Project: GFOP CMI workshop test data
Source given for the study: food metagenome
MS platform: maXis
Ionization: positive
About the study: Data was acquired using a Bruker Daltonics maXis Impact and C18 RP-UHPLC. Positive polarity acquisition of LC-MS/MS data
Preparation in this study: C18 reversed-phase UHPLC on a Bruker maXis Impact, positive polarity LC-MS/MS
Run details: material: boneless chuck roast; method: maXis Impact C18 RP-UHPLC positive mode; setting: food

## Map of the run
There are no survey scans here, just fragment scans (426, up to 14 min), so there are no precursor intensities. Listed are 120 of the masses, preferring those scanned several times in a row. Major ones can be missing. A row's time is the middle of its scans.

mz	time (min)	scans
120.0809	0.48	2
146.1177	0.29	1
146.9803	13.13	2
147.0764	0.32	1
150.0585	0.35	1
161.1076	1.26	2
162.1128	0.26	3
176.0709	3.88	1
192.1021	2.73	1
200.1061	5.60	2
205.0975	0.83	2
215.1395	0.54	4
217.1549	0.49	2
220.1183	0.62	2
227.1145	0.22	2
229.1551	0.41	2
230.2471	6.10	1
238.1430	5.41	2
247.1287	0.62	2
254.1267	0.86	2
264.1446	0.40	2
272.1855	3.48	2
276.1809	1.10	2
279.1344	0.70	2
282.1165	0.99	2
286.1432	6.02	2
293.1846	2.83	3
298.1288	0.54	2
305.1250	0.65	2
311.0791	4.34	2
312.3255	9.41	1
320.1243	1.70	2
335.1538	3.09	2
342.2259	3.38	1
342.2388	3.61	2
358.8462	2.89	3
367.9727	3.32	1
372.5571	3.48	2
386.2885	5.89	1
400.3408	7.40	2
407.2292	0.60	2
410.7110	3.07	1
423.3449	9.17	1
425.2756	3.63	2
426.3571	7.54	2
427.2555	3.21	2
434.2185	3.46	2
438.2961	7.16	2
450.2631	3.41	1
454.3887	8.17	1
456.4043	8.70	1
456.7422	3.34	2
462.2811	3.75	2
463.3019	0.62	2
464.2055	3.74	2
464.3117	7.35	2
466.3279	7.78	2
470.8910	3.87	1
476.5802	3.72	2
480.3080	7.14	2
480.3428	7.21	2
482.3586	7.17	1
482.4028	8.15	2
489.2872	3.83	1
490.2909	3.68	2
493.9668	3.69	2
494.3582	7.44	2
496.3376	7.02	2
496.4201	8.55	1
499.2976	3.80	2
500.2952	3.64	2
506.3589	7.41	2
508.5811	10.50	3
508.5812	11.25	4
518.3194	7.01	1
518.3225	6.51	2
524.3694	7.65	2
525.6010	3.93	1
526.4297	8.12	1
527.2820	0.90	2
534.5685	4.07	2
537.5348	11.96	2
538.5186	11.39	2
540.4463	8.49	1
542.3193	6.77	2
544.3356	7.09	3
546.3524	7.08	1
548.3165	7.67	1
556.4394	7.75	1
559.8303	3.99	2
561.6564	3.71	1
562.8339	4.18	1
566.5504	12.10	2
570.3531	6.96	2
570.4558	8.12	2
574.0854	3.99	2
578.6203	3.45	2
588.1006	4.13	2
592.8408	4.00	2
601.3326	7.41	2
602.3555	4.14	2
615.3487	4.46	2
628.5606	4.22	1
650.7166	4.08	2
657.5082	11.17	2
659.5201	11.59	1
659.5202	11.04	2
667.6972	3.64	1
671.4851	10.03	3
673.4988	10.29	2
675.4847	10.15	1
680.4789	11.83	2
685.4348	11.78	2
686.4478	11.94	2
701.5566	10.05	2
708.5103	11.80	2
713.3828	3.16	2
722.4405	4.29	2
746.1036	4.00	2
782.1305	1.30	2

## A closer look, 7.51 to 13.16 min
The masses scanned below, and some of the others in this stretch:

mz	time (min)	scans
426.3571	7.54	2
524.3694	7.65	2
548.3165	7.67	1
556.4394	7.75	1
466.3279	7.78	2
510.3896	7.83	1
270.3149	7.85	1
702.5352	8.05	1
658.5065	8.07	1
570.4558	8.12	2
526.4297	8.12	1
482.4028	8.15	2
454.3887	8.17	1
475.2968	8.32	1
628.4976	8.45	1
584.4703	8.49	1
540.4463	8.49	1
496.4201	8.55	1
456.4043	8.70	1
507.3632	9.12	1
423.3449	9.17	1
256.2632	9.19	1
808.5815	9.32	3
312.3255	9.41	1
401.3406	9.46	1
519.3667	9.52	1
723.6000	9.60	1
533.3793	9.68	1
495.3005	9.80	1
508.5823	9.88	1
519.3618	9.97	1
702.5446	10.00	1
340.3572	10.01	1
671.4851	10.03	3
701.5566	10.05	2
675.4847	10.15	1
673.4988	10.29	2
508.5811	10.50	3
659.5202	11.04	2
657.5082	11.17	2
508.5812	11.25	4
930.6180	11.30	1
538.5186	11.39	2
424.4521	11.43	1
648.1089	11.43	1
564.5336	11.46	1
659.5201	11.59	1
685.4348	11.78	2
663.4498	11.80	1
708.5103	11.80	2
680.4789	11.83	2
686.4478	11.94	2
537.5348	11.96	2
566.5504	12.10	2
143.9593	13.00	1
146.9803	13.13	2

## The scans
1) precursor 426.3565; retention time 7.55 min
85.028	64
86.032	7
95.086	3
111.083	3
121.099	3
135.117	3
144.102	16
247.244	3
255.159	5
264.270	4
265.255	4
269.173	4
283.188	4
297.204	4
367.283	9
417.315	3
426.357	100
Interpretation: Level 3: CAR 18:1 | C25H47NO4 | [M+H]+. Double-bond position and branching are not determined.
Peak assignments:
- m/z 426.357 precursor
- m/z 367.283 C22H39O4+
- m/z 297.204 C17H29O4+
- m/z 283.188 C16H27O4+
- m/z 269.173 C15H25O4+
- m/z 264.270 C18H34N+
- m/z 255.159 C14H23O4+
- m/z 144.102 C7H14NO2+
- m/z 135.117 C10H15+
- m/z 95.086 C7H11+
- m/z 85.028 C4H5O2+

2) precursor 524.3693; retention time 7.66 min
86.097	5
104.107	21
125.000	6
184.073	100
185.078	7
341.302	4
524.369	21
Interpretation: Lipid: LPC 18:0 (C26H54NO7P, [M+H]+). The spectrum gives chain length, not branching or attachment site.
Peak assignments:
- m/z 524.369 precursor
- m/z 341.302 C21H41O3+
- m/z 184.073 C5H15NO4P+
- m/z 125.000 C2H6O4P+
- m/z 104.107 C5H14NO+
- m/z 86.097 C5H12N+

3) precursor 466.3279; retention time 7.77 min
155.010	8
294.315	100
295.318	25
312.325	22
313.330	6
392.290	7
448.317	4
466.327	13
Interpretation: C23H49NO6P+; most likely C23H48NO6P as [M+H]+. No structure assigned. Estimated probability 0.98.
Candidates for C23H48NO6P [M+H]+, with the chance of each:
- CCCCCCCCC=CCCCCCCCCNCCOP(=O)(O)OCC(O)CO (in silico) (0.09)
- something else (0.91)
Peak assignments:
- m/z 466.327 precursor
- m/z 448.317 C23H47NO5P+
- m/z 392.290 C20H43NO4P+
- m/z 312.325 C20H42NO+
- m/z 294.315 C20H40N+
- m/z 155.010 C3H8O5P+

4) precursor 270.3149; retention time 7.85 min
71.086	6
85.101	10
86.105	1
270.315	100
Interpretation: The ion is C18H40N+. Estimated probability 1.00.
Peak assignments:
- m/z 270.315 precursor
- m/z 85.101 C6H13+
- m/z 71.086 C5H11+

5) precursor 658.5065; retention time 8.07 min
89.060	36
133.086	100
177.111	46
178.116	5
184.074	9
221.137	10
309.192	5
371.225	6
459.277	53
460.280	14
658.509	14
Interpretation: C33H72NO11+; most likely C33H68O11 as [M+NH4]+. No structure assigned. Estimated probability 0.91.
Candidates for C33H68O11 [M+NH4]+, with the chance of each:
- CCCCCCCCCCCC(C)OCCOCCOCCOCCOCCOCCOCCOCCOCCOCCO (0.13)
- C13-Alcohol-10-ethoxylate, CCCCCCCCCCCCCOCCOCCOCCOCCOCCOCCOCCOCCOCCOCCO (0.11)
- something else (0.76)
Peak assignments:
- m/z 658.509 precursor
- m/z 459.277 C20H43O11+
- m/z 371.225 C16H35O9+
- m/z 309.192 C14H29O7+
- m/z 221.137 C10H21O5+
- m/z 177.111 C8H17O4+
- m/z 133.086 C6H13O3+
- m/z 89.060 C4H9O2+

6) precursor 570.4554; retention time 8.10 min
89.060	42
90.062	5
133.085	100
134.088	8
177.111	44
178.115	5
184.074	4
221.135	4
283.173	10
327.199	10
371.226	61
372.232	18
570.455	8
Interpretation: C29H64NO9+; most likely C29H60O9 as [M+NH4]+. No structure assigned. Estimated probability 0.94.
Candidates for C29H60O9 [M+NH4]+, with the chance of each:
- CCCCCCCCCCCC(C)OCCOCCOCCOCCOCCOCCOCCOCCO (0.26)
- CCCCCCCCCCCCCOCCOCCOCCOCCOCCOCCOCCOCCO (0.14)
- CCCCCCCCCCC(CC)OCCOCCOCCOCCOCCOCCOCCOCCO (in silico) (0.04)
- CCCCCCC(CCCCCC)OCCOCCOCCOCCOCCOCCOCCOCCO (in silico) (0.03)
- something else (0.53)
Peak assignments:
- m/z 570.455 precursor
- m/z 371.226 C16H35O9+
- m/z 327.199 C14H31O8+
- m/z 283.173 C12H27O7+
- m/z 177.111 C8H17O4+
- m/z 133.085 C6H13O3+
- m/z 89.060 C4H9O2+

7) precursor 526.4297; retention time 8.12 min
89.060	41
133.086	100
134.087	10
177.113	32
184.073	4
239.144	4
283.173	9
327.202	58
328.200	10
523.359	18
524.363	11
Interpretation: C27H60NO8+; most likely C27H56O8 as [M+NH4]+. No structure assigned. Estimated probability 0.96. Likely class: Organooxygen compounds.
Candidates for C27H56O8 [M+NH4]+, with the chance of each:
- CCCCCCCCCCCCCOCCOCCOCCOCCOCCOCCOCCO (0.19)
- CCCCCCCCCCCC(C)OCCOCCOCCOCCOCCOCCOCCO (in silico) (0.10)
- something else (0.71)
Peak assignments:
- m/z 327.202 C14H31O8+
- m/z 283.173 C12H27O7+

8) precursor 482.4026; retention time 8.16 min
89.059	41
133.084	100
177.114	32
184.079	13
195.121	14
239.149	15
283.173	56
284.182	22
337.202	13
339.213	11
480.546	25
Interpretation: The ion is C25H56NO7+. A better scan would help confirm this.

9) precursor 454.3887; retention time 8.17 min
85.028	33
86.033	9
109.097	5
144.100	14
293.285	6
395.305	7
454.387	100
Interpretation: The ion is C27H52NO4+. Estimated probability 0.99.
Peak assignments:
- m/z 454.387 precursor
- m/z 293.285 C20H37O+
- m/z 85.028 C4H5O2+

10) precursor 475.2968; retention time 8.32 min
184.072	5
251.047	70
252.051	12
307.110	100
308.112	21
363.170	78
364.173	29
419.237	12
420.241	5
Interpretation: C28H44O4P+; most likely C28H43O4P as [M+H]+. No structure assigned. Estimated probability 0.90. Likely class: Organic phosphoric acids and derivatives.
Peak assignments:
- m/z 419.237 C24H36O4P+
- m/z 363.170 C20H28O4P+
- m/z 307.110 C16H20O4P+

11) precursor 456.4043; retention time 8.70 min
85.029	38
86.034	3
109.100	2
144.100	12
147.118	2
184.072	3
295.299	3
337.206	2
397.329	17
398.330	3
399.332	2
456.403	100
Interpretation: acylcarnitine; CAR 20:0; C27H53NO4; [M+H]+. Branching and the place of the chain on the backbone are not determined.
Peak assignments:
- m/z 456.403 precursor
- m/z 397.329 C24H45O4+
- m/z 295.299 C20H39O+
- m/z 147.118 C11H15+
- m/z 144.100 C7H14NO2+
- m/z 109.100 C8H13+
- m/z 85.029 C4H5O2+

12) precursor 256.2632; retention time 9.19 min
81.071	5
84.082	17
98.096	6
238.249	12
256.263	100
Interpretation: The ion is C16H34NO+. Estimated probability 0.99.
Peak assignments:
- m/z 256.263 precursor
- m/z 98.096 C6H12N+
- m/z 84.082 C5H10N+
- m/z 81.071 C6H9+

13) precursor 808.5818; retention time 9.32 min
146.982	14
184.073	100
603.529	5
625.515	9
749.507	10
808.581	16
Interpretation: Tentative composition C44H84NNaO8P+. Estimated probability 0.88. Likely class: Glycerophospholipids. A better scan would help confirm this.
Peak assignments:
- m/z 808.581 precursor
- m/z 749.507 C41H75NaO8P+
- m/z 146.982 C2H5NaO4P+

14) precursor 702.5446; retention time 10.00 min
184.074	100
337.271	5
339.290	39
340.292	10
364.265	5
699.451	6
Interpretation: The ion is C39H77NO7P+. Estimated probability 1.00.
Peak assignments:
- m/z 364.265 C25H34NO+
- m/z 339.290 C21H39O3+
- m/z 337.271 C21H37O3+
- m/z 184.074 C5H15NO4P+

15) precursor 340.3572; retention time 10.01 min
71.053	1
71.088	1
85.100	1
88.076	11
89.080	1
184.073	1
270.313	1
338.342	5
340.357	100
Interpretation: C22H46NO+; most likely C22H45NO as [M+H]+. No structure assigned. Estimated probability 0.96.
Candidates for C22H45NO [M+H]+, with the chance of each:
- N-octadecylbutanamide, CCCCCCCCCCCCCCCCCCNC(=O)CCC (0.11)
- 4-octadecylmorpholine, CCCCCCCCCCCCCCCCCCN1CCOCC1 (0.06)
- 2-methyl-N-octadecylpropanamide, CCCCCCCCCCCCCCCCCCNC(=O)C(C)C (0.03)
- something else (0.80)
Peak assignments:
- m/z 340.357 precursor
- m/z 270.313 C18H40N+
- m/z 88.076 C4H10NO+
- m/z 85.100 C6H13+

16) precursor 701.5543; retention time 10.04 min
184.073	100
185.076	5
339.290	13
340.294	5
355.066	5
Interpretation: sphingomyelin; SM 34:2;O2; C39H77N2O6P; [M+H]+. Only the total of carbons and double bonds is known.
Peak assignments:
- m/z 184.073 C5H15NO4P+

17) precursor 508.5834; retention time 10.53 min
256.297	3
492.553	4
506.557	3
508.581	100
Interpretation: Tentative composition C35H74N+. A better scan would help confirm this. Estimated probability 0.88.
Candidates for C35H73N [M+H]+, with the chance of each:
- N-heptadecyl-N-methylheptadecan-1-amine, CCCCCCCCCCCCCCCCCN(C)CCCCCCCCCCCCCCCCC (0.09)
- N-heptadecan-2-yloctadecan-1-amine, CCCCCCCCCCCCCCCCCCNC(C)CCCCCCCCCCCCCCC (0.03)
- something else (0.88)
Peak assignments:
- m/z 508.581 precursor
- m/z 492.553 C34H70N+
- m/z 256.297 C17H38N+

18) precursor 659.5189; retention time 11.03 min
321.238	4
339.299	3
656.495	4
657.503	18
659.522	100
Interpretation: The ion is C39H72NaO6+. A better scan would help confirm this.

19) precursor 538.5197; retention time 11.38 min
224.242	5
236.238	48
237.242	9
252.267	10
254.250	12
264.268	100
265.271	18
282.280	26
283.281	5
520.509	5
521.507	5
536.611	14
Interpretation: Fragments are those of a ceramide. Mass fits Cer 34:1;O2, C34H67NO3, as [M+H]+. Only the total of carbons and double bonds is known.
Peak assignments:
- m/z 520.509 C34H66NO2+
- m/z 282.280 C18H36NO+
- m/z 264.268 C18H34N+
- m/z 252.267 C17H34N+
- m/z 236.238 C16H30N+

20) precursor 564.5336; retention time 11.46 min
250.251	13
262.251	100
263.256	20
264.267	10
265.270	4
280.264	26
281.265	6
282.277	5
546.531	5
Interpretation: C36H70NO3+; most likely C36H69NO3 as [M+H]+. No structure assigned. Estimated probability 0.98.
Peak assignments:
- m/z 282.277 C18H36NO+
- m/z 280.264 C18H34NO+
- m/z 264.267 C18H34N+
- m/z 262.251 C18H32N+
- m/z 250.251 C17H32N+

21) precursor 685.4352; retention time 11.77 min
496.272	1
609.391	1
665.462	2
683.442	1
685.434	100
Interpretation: Tentative composition C42H63NaO4P+. This ion alone may not settle the call.

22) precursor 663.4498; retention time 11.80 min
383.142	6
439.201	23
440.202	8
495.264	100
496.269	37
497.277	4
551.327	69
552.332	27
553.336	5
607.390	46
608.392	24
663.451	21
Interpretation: Putatively Tris(2,4-di-tert-butylphenyl)phosphate (C42H63O4P, [M+H]+): CC(C)(C)c1ccc(OP(=O)(Oc2ccc(C(C)(C)C)cc2C(C)(C)C)Oc2ccc(C(C)(C)C)cc2C(C)(C)C)c(C(C)(C)C)c1.
Peak assignments:
- m/z 663.451 precursor
- m/z 607.390 C38H56O4P+
- m/z 551.327 C34H48O4P+
- m/z 497.277 C30H42O4P+
- m/z 495.264 C30H40O4P+
- m/z 439.201 C26H32O4P+
- m/z 383.142 C22H24O4P+

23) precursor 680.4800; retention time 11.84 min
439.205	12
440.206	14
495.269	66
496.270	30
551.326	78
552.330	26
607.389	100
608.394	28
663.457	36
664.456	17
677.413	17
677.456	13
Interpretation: Elutes with scan 22, and the two masses fit one molecule, C42H63O4P, as [M+H]+ there and [M+NH4]+ here. Likely Tris(2,4-di-tert-butylphenyl)phosphate, CC(C)(C)c1ccc(OP(=O)(Oc2ccc(C(C)(C)C)cc2C(C)(C)C)Oc2ccc(C(C)(C)C)cc2C(C)(C)C)c(C(C)(C)C)c1 (C42H63O4P, [M+NH4]+). Estimated probability 0.74.
Candidates for C42H63O4P [M+NH4]+, with the chance of each:
- Tris(2,4-di-tert-butylphenyl)phosphate, CC(C)(C)c1ccc(OP(=O)(Oc2ccc(C(C)(C)C)cc2C(C)(C)C)Oc2ccc(C(C)(C)C)cc2C(C)(C)C)c(C(C)(C)C)c1 (0.74)
- something else (0.26)
Peak assignments:
- m/z 663.457 C42H64O4P+
- m/z 607.389 C38H56O4P+
- m/z 551.326 C34H48O4P+
- m/z 495.269 C30H40O4P+
- m/z 439.205 C26H32O4P+

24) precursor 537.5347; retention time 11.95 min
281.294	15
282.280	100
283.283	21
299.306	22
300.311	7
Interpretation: Tentatively N-[2-(hexadecanoylamino)ethyl]hexadecanamide, CCCCCCCCCCCCCCCC(=O)NCCNC(=O)CCCCCCCCCCCCCCC or a related isomer (C34H68N2O2, [M+H]+). Estimated probability 0.68.
Peak assignments:
- m/z 299.306 C18H39N2O+
- m/z 282.280 C18H36NO+
- m/z 281.294 C18H37N2+

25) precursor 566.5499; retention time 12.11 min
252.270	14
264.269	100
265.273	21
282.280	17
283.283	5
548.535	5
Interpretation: Cer 18:1;O2/18:0, C36H71NO3, [M+H]+; ceramide by its class-specific fragments. Double-bond positions are not determined.
Peak assignments:
- m/z 548.535 C36H70NO2+
- m/z 282.280 C18H36NO+
- m/z 264.269 C18H34N+
- m/z 252.270 C17H34N+

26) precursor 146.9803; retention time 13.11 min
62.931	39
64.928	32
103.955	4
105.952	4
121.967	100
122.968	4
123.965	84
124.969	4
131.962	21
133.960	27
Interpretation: Likely inorganic or metal-containing ion. Estimated probability 0.80.

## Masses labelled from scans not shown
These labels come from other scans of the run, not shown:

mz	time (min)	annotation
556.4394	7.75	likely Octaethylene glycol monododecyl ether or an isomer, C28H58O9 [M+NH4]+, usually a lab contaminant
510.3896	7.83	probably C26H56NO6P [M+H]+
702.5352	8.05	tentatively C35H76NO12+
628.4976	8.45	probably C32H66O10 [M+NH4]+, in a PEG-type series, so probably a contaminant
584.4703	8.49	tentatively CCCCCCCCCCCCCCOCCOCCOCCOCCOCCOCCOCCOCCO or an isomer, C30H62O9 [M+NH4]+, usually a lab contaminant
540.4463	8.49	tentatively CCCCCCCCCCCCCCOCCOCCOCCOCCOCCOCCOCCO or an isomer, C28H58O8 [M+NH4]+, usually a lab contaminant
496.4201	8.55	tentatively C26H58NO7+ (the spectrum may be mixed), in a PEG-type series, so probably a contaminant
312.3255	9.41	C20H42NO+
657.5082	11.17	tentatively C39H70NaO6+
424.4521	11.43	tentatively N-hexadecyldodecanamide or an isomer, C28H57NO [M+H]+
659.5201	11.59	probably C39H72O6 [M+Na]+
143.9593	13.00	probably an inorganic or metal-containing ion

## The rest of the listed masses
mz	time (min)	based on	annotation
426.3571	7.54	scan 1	CAR 18:1, C25H47NO4 [M+H]+
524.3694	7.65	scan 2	LPC 18:0, C26H54NO7P [M+H]+
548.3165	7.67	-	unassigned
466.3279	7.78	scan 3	probably C23H48NO6P [M+H]+
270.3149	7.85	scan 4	C18H40N+
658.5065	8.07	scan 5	probably C33H68O11 [M+NH4]+
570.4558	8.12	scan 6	probably C29H60O9 [M+NH4]+
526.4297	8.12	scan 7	probably C27H56O8 [M+NH4]+
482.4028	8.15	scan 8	probably C25H56NO7+
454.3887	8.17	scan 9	C27H52NO4+
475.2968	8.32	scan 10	probably C28H43O4P [M+H]+
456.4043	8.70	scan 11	CAR 20:0, C27H53NO4 [M+H]+
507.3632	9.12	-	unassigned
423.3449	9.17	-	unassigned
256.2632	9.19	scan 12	C16H34NO+
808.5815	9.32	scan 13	tentatively C44H84NNaO8P+
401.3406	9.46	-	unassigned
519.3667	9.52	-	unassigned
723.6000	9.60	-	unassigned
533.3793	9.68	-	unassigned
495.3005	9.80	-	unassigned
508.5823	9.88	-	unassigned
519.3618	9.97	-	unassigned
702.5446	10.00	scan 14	C39H77NO7P+
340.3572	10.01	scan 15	probably C22H45NO [M+H]+
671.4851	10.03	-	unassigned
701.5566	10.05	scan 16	SM 34:2;O2, C39H77N2O6P [M+H]+
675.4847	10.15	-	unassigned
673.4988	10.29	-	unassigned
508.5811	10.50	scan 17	tentatively C35H74N+
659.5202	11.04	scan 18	probably C39H72NaO6+
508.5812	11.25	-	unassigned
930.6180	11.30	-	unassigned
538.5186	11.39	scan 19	Cer 34:1;O2, C34H67NO3 [M+H]+
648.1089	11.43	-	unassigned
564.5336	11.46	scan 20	probably C36H69NO3 [M+H]+
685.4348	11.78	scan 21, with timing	probably [M+Na]+ of the molecule that gives 663.4498 (putatively Tris(2,4-di-tert-butylphenyl)phosphate), usually a lab contaminant
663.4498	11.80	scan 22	putatively Tris(2,4-di-tert-butylphenyl)phosphate, C42H63O4P [M+H]+, usually a lab contaminant
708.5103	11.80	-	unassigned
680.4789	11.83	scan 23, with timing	probably [M+NH4]+ of the molecule that gives 663.4498 (putatively Tris(2,4-di-tert-butylphenyl)phosphate), usually a lab contaminant
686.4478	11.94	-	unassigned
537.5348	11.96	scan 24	tentatively N-[2-(hexadecanoylamino)ethyl]hexadecanamide or an isomer, C34H68N2O2 [M+H]+, usually a lab contaminant
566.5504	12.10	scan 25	Cer 18:1;O2/18:0, C36H71NO3 [M+H]+
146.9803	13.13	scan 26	probably an inorganic or metal-containing ion

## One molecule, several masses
- At 11.80 min, 3 masses probably come from one molecule, putatively Tris(2,4-di-tert-butylphenyl)phosphate (C42H63O4P), usually a lab contaminant: 663.4498 [M+H]+, 685.4348 [M+Na]+ and 680.4789 [M+NH4]+.